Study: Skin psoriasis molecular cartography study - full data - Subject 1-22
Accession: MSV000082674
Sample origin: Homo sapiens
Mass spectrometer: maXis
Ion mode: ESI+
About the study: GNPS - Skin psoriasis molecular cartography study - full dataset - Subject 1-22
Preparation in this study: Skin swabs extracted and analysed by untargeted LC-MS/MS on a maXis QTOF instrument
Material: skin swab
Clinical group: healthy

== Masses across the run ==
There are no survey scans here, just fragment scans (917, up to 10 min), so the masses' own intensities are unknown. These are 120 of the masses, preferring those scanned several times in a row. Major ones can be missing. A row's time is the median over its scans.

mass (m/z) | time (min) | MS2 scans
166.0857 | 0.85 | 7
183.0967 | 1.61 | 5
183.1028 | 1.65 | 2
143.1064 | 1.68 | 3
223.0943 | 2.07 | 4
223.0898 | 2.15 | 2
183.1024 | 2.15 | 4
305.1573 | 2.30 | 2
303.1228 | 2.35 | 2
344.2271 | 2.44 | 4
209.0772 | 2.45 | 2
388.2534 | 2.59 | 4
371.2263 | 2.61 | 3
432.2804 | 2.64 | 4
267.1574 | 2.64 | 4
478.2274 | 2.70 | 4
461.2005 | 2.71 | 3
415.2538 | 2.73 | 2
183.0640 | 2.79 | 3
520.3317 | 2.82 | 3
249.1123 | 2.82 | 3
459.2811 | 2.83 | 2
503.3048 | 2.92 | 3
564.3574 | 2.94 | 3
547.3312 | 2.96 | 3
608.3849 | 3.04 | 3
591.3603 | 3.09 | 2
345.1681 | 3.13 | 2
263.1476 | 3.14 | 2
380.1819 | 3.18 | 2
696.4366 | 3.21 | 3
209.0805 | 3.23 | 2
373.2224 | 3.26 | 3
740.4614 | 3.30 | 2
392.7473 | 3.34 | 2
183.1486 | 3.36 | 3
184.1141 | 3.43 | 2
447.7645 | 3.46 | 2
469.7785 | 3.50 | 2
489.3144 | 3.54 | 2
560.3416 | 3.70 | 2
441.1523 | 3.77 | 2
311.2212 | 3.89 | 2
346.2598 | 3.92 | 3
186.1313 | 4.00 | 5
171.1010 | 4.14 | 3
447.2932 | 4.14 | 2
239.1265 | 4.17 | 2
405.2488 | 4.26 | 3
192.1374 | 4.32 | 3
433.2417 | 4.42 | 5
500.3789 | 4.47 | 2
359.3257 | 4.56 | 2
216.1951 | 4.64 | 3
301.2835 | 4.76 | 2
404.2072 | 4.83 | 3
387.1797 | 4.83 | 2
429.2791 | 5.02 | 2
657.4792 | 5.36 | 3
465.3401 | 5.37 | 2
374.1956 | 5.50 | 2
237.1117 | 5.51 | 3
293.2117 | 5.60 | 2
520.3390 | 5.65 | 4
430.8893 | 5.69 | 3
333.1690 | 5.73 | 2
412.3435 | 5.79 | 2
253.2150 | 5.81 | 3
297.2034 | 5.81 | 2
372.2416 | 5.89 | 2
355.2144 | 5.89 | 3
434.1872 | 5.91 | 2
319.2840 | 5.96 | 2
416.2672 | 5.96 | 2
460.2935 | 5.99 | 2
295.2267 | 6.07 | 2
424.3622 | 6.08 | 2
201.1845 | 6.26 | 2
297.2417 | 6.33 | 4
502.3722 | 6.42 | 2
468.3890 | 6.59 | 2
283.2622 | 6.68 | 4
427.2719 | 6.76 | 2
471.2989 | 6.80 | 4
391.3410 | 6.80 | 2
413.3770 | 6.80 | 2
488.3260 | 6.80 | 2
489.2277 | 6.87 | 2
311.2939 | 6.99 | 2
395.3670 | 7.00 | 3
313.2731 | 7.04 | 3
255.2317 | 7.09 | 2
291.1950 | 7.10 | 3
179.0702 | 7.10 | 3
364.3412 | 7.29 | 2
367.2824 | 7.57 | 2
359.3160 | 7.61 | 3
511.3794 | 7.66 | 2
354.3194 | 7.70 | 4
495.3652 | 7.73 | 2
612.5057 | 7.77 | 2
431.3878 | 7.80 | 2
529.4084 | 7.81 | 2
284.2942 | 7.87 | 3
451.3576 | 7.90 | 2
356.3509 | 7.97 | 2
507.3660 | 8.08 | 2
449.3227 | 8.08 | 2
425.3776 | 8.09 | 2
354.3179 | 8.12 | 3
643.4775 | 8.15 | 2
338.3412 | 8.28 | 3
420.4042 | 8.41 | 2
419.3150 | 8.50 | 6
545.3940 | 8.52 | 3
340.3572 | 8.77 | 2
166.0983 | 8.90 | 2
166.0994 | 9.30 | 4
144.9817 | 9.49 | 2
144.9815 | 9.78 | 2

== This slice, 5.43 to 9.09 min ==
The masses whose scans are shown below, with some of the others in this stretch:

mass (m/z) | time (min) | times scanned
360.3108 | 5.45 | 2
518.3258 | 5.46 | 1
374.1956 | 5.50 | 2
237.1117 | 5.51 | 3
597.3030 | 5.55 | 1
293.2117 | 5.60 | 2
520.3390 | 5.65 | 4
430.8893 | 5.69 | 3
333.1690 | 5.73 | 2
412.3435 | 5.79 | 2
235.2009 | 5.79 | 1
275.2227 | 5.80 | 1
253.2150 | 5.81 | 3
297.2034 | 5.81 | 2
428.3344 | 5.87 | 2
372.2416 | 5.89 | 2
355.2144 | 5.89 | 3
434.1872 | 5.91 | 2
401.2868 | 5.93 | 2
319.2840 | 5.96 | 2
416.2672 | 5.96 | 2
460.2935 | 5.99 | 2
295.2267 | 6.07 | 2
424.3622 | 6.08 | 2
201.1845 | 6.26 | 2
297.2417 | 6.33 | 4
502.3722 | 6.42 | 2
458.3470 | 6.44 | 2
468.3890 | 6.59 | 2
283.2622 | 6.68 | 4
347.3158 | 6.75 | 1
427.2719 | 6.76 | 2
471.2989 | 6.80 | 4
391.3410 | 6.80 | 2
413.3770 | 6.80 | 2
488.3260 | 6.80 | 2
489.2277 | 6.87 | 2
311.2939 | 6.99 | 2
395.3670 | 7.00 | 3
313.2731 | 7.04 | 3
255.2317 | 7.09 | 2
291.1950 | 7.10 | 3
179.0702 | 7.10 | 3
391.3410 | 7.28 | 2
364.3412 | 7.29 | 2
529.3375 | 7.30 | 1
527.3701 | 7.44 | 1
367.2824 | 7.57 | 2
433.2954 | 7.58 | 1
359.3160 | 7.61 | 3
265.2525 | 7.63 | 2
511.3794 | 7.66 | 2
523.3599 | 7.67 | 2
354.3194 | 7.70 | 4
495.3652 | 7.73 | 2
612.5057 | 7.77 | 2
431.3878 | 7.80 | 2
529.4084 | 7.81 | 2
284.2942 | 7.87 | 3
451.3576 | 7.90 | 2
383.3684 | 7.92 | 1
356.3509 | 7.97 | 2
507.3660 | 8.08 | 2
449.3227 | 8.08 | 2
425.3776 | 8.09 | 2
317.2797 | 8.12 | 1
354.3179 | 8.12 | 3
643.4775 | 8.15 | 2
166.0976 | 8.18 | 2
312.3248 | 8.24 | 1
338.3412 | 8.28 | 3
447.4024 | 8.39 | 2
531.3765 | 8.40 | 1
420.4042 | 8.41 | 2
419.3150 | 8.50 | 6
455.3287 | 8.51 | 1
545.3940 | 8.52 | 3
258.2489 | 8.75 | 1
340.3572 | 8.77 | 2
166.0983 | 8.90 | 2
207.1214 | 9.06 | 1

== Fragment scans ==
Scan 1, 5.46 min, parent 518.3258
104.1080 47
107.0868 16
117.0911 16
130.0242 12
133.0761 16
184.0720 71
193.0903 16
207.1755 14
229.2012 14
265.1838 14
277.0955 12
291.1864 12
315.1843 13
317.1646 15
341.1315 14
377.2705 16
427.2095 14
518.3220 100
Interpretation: Lipid: LPC 18:3 (C26H48NO7P, [M+H]+).
Peak assignments: m/z 104.1080 C5H14NO+ | m/z 117.0911 C6H13O2+ | m/z 184.0720 C5H15NO4P+ | m/z 207.1755 C14H23O+ | m/z 265.1838 C19H23N+• | m/z 377.2705 C23H37O4+ | m/z 518.3220 precursor

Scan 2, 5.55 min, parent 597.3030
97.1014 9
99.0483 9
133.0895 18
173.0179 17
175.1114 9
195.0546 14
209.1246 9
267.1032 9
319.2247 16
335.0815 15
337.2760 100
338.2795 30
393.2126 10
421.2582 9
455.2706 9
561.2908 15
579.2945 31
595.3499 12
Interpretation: Tentatively the lipid LPI 18:2 (C27H49O12P, [M+H]+). Estimated probability 0.58.
Peak assignments: m/z 97.1014 C7H13+ | m/z 175.1114 C12H15O+ | m/z 267.1032 C17H15O3+ | m/z 319.2247 C20H31O3+ | m/z 337.2760 C21H37O3+ | m/z 393.2126 C18H33O9+ | m/z 421.2582 C24H37O6+ | m/z 579.2945 C27H48O11P+ loss of H2O

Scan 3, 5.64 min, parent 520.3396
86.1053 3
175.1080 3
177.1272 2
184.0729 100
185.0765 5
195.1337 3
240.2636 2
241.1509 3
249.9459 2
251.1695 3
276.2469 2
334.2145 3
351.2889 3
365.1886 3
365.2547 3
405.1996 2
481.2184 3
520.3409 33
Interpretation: Tentatively the lipid LPC 18:2 (C26H50NO7P, [M+H]+). Estimated probability 0.58.
Peak assignments: m/z 184.0729 C5H15NO4P+ | m/z 520.3409 precursor

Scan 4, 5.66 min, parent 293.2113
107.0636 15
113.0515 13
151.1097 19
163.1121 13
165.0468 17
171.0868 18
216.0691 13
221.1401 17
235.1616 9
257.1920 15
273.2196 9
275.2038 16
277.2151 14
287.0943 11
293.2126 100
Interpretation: Best ion formula, uncertain: C18H29O3+. This scan alone may not settle the call.

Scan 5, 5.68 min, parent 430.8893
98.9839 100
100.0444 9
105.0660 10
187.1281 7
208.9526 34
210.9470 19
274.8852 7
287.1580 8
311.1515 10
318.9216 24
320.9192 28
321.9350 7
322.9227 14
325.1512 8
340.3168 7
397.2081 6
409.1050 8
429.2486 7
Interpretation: Reads as inorganic or metal-containing ion. This scan alone may not settle the call. Estimated probability 0.75.

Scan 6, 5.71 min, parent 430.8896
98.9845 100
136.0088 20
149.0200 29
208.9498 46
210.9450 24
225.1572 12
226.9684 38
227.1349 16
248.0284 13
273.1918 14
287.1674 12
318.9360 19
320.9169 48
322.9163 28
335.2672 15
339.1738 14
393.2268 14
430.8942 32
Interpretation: Reads as inorganic or metal-containing ion. This scan alone may not settle the call. Estimated probability 0.76.

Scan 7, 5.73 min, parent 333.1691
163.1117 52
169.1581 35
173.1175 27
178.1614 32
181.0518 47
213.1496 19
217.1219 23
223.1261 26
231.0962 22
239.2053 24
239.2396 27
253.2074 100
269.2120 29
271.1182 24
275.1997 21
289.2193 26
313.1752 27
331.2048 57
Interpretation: Best ion formula, uncertain: C14H30NaO5S+. This scan alone may not settle the call. Some main peaks are unassigned, so the spectrum may be mixed.

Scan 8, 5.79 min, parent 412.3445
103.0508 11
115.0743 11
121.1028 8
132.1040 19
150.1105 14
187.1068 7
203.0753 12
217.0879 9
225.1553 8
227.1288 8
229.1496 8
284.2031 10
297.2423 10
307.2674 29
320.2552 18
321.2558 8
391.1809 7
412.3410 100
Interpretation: No confident match or formula.

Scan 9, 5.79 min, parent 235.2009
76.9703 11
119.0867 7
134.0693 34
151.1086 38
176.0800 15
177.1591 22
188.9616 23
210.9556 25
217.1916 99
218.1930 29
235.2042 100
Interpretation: Candidate ion formulas, none certain: C11H27N2O3+ 0.78. Top candidate: [M+H]+ of C11H26N2O3. If C11H27N2O3+: fragments: 217.1916 C11H25N2O2+, 177.1591 C8H21N2O2+, 151.1086 C5H15N2O3+. Mass differences fit H2O to 217.1916.

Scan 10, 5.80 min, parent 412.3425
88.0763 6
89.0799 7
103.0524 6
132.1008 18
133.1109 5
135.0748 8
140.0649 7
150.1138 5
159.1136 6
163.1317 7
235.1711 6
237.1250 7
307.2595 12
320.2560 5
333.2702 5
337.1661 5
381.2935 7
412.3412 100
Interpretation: Fragments with one fitting formula: 163.1317 C8H19O3+, 88.0763 C4H10NO+.

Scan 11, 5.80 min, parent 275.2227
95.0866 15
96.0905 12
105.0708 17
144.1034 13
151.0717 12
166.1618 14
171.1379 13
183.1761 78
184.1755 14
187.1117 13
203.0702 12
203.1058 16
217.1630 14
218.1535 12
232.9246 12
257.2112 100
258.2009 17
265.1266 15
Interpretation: Tentatively the lipid MG 12:0 (C15H30O4, [M+H]+).

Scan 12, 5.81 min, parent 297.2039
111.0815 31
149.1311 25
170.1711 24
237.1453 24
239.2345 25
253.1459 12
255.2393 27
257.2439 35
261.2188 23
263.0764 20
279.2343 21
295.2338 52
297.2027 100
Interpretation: Appears at about the same time as scan 11, and the two masses fit one molecule, C15H30O4, as [M+H]+ there and [M+Na]+ here. That would make the ion C15H30NaO4+.

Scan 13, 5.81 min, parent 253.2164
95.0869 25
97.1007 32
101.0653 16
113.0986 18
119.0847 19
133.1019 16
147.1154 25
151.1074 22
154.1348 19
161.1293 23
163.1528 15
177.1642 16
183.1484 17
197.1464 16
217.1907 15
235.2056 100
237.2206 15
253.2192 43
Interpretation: C16H29O2+; most likely C16H28O2 as [M+H]+. No structure assigned.

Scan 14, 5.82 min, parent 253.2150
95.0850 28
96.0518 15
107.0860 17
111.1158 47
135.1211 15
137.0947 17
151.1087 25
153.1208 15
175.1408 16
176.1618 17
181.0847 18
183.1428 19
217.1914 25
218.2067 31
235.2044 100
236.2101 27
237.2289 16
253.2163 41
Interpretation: Best ion formula, uncertain: C16H29O2+.

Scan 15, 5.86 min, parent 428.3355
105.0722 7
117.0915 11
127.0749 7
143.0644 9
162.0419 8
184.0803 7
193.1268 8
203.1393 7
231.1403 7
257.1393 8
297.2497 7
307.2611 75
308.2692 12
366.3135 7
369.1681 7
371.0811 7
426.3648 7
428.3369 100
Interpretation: Candidate ion formulas, none certain: C24H46NO5+ 0.19. Fragments with one fitting formula: 117.0915 C6H13O2+.

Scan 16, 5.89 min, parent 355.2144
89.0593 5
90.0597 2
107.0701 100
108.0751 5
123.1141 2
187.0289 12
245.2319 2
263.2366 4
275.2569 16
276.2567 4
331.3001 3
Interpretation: C16H35O6S+; most likely C16H34O6S as [M+H]+. No structure assigned. Another ion of the same compound would help confirm this. Estimated probability 0.74.
Peak assignments: m/z 89.0593 C4H9O2+ | m/z 107.0701 C4H11O3+ | m/z 275.2569 C16H35O3+ loss of SO3

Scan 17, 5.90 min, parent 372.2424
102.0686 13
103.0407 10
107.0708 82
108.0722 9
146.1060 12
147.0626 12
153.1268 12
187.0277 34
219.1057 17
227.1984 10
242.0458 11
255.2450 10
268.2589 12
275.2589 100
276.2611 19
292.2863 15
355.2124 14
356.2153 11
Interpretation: Elutes with scan 16, and the two masses fit one molecule, C16H34O6S, as [M+H]+ there and [M+NH4]+ here. [M+NH4]+ of C16H34O6S; a weak lead is 2-(2-dodecoxyethoxy)ethyl hydrogen sulfate, CCCCCCCCCCCCOCCOCCOS(=O)(=O)O or something close to it. Estimated probability 0.59. Likely class: Organic sulfuric acids and derivatives.
Peak assignments: m/z 107.0708 C4H11O3+ | m/z 153.1268 C10H17O+ | m/z 187.0277 C4H11O6S+ | m/z 275.2589 C16H35O3+ loss of H3NO3S | m/z 355.2124 C16H35O6S+ loss of NH3

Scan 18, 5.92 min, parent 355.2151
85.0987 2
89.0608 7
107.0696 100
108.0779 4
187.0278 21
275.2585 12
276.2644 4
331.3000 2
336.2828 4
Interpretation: Elutes with scan 17, and the two masses fit one molecule, C16H34O6S, as [M+NH4]+ there and [M+H]+ here. [M+H]+ of C16H34O6S; probably 2-(2-dodecoxyethoxy)ethyl hydrogen sulfate, CCCCCCCCCCCCOCCOCCOS(=O)(=O)O or a near isomer. Estimated probability 0.74. Likely class: Organic sulfuric acids and derivatives.
Peak assignments: m/z 89.0608 C4H9O2+ | m/z 107.0696 C4H11O3+ | m/z 187.0278 C4H11O6S+ | m/z 275.2585 C16H35O3+ loss of SO3

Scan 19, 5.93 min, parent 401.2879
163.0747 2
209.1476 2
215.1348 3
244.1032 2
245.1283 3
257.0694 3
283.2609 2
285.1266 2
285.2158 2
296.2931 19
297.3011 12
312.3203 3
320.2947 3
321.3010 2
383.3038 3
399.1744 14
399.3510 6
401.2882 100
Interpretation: Best ion formula, uncertain: C20H42NaO6+. Another ion of the same compound would help confirm this.

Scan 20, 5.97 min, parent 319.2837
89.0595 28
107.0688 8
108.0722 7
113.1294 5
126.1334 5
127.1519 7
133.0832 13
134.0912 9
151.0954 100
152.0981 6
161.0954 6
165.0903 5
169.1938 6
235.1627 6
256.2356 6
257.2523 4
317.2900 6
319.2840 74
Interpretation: C18H39O4+; most likely C18H38O4 as [M+H]+. No structure assigned. This scan alone may not settle the call. Estimated probability 0.88.
Structure candidates for C18H38O4 [M+H]+, most likely first: 0.29 Triethylene Glycol Monododecyl Ether, CCCCCCCCCCCCOCCOCCOCCO | 0.03 2-[2-(2-dodecan-2-yloxyethoxy)ethoxy]ethanol, CCCCCCCCCCC(C)OCCOCCOCCO | 0.68 something else
Peak assignments: m/z 151.0954 C6H15O4+ | m/z 169.1938 C12H25+ | m/z 319.2840 precursor

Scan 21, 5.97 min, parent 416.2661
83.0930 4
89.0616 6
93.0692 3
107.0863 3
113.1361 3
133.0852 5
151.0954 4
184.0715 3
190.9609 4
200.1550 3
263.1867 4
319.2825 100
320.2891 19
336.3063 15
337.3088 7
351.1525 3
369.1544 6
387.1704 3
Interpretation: [M+NH4]+ of C18H38O7S; a weak lead is 2-[2-(2-dodecoxyethoxy)ethoxy]ethyl hydrogen sulfate, CCCCCCCCCCCCOCCOCCOCCOS(=O)(=O)O or something close to it. Estimated probability 0.60.
Peak assignments: m/z 133.0852 C6H13O3+ | m/z 319.2825 C18H39O4+ loss of H3NO3S

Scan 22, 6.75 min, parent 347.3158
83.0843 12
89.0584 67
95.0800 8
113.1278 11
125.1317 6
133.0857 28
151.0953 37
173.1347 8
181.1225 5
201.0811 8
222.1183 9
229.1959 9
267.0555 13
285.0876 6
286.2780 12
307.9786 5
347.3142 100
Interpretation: The ion is C20H43O4+. Estimated probability 0.93. Likely class: Organooxygen compounds. Possibly formed in the source.
Peak assignments: m/z 83.0843 C6H11+ | m/z 125.1317 C9H17+ | m/z 151.0953 C6H15O4+ | m/z 347.3142 precursor

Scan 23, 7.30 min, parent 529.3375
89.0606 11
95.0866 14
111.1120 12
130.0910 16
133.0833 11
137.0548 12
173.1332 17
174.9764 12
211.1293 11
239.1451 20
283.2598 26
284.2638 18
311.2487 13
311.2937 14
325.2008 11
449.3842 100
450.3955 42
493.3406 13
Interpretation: Fragments with one fitting formula: 173.1332 C13H17+, 95.0866 C7H11+, 89.0606 C4H9O2+.

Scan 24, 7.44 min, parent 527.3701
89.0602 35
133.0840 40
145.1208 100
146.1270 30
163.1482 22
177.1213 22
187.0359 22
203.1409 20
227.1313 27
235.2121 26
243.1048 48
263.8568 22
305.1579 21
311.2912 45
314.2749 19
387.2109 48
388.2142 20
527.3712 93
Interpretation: Fragments with one fitting formula: 163.1482 C12H19+, 89.0602 C4H9O2+. Commonly read as 89.0602 (polyethylene glycol unit), though other structures fit.

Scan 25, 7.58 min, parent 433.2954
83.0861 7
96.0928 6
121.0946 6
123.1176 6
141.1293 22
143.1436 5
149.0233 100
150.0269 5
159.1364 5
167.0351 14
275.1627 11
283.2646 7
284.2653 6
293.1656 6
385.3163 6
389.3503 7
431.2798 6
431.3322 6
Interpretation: The ion is C26H41O5+. Estimated probability 0.92. Likely class: Benzene and substituted derivatives.
Peak assignments: m/z 83.0861 C6H11+ | m/z 123.1176 C9H15+ | m/z 143.1436 C9H19O+ | m/z 149.0233 C8H5O3+ | m/z 275.1627 C17H23O3+ | m/z 283.2646 C18H35O2+

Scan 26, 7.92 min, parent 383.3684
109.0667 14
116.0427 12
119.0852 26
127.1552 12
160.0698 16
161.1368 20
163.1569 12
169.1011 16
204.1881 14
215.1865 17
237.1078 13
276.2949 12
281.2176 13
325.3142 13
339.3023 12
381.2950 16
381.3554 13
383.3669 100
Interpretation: Fragments with one fitting formula: 169.1011 C13H13+, 119.0852 C9H11+.

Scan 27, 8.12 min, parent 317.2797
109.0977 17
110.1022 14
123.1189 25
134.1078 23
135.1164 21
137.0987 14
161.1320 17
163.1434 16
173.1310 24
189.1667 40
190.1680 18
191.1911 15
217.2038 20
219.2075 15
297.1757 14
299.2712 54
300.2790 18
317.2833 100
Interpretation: Fragments with one fitting formula: 163.1434 C7H19N2O2+.

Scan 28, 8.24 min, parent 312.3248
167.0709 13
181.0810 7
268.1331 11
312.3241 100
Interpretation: Best ion formula, uncertain: C20H42NO+. This scan alone may not settle the call.

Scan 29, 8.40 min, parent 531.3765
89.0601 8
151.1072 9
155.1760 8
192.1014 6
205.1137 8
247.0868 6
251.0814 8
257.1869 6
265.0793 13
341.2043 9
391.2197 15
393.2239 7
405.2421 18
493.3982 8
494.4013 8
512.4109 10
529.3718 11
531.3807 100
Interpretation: Fragments with one fitting formula: 151.1072 C5H15N2O3+, 89.0601 C4H9O2+. Commonly read as 89.0601 (polyethylene glycol unit), though other structures fit.

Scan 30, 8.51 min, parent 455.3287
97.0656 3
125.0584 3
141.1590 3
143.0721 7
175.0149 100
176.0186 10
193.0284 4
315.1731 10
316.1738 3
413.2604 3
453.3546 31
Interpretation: Best ion formula, uncertain: C26H48O4P+. Another ion of the same compound would help confirm this. Estimated probability 0.71.
Peak assignments: m/z 175.0149 C6H8O4P+ | m/z 315.1731 C16H28O4P+

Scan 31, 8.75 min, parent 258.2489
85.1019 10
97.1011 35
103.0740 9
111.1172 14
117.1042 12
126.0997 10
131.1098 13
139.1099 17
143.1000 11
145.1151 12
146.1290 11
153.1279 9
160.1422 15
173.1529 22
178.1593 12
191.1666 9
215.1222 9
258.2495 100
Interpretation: Unknown.

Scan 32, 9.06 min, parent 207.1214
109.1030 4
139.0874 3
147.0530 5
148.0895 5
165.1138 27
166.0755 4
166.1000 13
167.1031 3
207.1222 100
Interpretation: Best ion formula, uncertain: C8H16N4NaO+. Another ion of the same compound would help confirm this. Estimated probability 0.76.
Peak assignments: m/z 139.0874 C7H11N2O+ loss of CH5N2Na | m/z 147.0530 C6H8N2NaO+ loss of C2H8N2 | m/z 165.1138 C8H13N4+ | m/z 207.1222 precursor

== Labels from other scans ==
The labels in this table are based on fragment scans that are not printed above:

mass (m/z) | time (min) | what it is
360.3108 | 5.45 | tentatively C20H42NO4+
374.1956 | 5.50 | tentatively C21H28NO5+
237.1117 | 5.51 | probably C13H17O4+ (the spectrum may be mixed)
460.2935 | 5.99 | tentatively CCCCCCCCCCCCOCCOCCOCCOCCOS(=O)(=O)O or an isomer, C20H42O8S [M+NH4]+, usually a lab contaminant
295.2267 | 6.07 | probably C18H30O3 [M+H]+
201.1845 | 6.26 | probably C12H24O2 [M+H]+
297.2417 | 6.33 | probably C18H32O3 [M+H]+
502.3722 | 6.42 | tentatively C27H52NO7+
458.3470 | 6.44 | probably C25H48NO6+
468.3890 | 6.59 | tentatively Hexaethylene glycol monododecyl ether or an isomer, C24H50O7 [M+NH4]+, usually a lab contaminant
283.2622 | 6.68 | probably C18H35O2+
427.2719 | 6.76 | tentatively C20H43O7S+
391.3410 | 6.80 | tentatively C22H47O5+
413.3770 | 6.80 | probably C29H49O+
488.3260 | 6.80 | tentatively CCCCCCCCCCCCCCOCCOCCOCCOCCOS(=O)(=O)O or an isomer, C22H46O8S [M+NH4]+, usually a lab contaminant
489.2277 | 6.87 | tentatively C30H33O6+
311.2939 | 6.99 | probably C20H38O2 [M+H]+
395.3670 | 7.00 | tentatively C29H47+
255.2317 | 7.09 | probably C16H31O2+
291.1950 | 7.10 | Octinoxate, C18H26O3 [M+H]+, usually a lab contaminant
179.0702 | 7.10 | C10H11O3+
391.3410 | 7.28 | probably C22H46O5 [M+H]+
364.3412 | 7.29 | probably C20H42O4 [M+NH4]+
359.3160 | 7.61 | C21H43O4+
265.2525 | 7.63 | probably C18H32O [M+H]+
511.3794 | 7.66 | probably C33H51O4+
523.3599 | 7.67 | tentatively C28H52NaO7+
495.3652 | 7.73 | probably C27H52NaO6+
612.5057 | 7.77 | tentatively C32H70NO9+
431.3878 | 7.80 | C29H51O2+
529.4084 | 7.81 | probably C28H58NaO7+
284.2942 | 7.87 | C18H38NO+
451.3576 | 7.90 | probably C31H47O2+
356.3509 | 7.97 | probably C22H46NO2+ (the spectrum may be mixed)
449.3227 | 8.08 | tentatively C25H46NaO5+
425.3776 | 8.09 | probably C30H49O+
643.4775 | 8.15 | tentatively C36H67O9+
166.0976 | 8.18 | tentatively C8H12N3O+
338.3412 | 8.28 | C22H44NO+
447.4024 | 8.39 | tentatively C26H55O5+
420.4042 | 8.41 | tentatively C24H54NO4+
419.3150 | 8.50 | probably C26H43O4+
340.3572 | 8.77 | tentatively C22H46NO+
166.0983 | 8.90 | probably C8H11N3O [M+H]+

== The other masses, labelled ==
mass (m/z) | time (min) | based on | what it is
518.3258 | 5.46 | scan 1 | LPC 18:3, C26H48NO7P [M+H]+
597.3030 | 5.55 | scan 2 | tentatively LPI 18:2, C27H49O12P [M+H]+
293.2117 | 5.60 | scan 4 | tentatively C18H29O3+
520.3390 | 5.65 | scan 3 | tentatively LPC 18:2, C26H50NO7P [M+H]+
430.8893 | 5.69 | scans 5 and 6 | probably an inorganic or metal-containing ion
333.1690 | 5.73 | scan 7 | tentatively C14H30NaO5S+ (the spectrum may be mixed)
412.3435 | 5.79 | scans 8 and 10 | unlabelled
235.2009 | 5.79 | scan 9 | unlabelled
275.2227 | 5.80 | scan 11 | tentatively MG 12:0, C15H30O4 [M+H]+
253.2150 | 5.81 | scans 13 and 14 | probably C16H28O2 [M+H]+
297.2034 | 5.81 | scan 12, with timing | probably [M+Na]+ of the molecule that gives 275.2227 (tentatively MG 12:0)
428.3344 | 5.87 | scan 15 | unlabelled
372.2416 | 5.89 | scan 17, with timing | probably [M+NH4]+ of the molecule that gives 355.2144 (likely 2-(2-dodecoxyethoxy)ethyl hydrogen sulfate or an isomer), usually a lab contaminant
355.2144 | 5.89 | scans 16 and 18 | likely 2-(2-dodecoxyethoxy)ethyl hydrogen sulfate or an isomer, C16H34O6S [M+H]+, usually a lab contaminant
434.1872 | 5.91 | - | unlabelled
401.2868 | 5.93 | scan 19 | tentatively C20H42NaO6+
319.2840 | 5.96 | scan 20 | probably C18H38O4 [M+H]+
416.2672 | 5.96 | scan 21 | tentatively 2-[2-(2-dodecoxyethoxy)ethoxy]ethyl hydrogen sulfate or an isomer, C18H38O7S [M+NH4]+, usually a lab contaminant
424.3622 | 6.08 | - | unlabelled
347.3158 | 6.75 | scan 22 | C20H43O4+
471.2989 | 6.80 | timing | probably [M+H]+ of the molecule that gives 488.3260 (tentatively CCCCCCCCCCCCCCOCCOCCOCCOCCOS(=O)(=O)O or an isomer), usually a lab contaminant
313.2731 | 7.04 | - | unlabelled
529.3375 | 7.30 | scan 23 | unlabelled
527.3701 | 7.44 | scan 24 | unlabelled
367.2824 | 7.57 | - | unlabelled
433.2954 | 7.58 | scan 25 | C26H41O5+
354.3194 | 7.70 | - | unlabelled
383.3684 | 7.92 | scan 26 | unlabelled
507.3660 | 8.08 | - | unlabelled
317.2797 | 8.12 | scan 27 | unlabelled
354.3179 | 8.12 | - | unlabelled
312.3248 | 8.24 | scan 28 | tentatively C20H42NO+
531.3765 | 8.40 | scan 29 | unlabelled
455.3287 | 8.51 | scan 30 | tentatively C26H48O4P+
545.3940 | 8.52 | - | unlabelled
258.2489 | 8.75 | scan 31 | unlabelled
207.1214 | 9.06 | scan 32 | tentatively C8H16N4NaO+

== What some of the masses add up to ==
- At 5.80 min, 2 masses probably come from one molecule, tentatively MG 12:0 (C15H30O4): 275.2227 [M+H]+ and 297.2034 [M+Na]+.
- At 5.89 min, 2 masses probably come from one molecule, likely 2-(2-dodecoxyethoxy)ethyl hydrogen sulfate or an isomer (C16H34O6S), usually a lab contaminant: 355.2144 [M+H]+ and 372.2416 [M+NH4]+.
- At 6.80 min, 2 masses probably come from one molecule, tentatively CCCCCCCCCCCCCCOCCOCCOCCOCCOS(=O)(=O)O or an isomer (C22H46O8S), usually a lab contaminant: 488.3260 [M+NH4]+ and 471.2989 [M+H]+.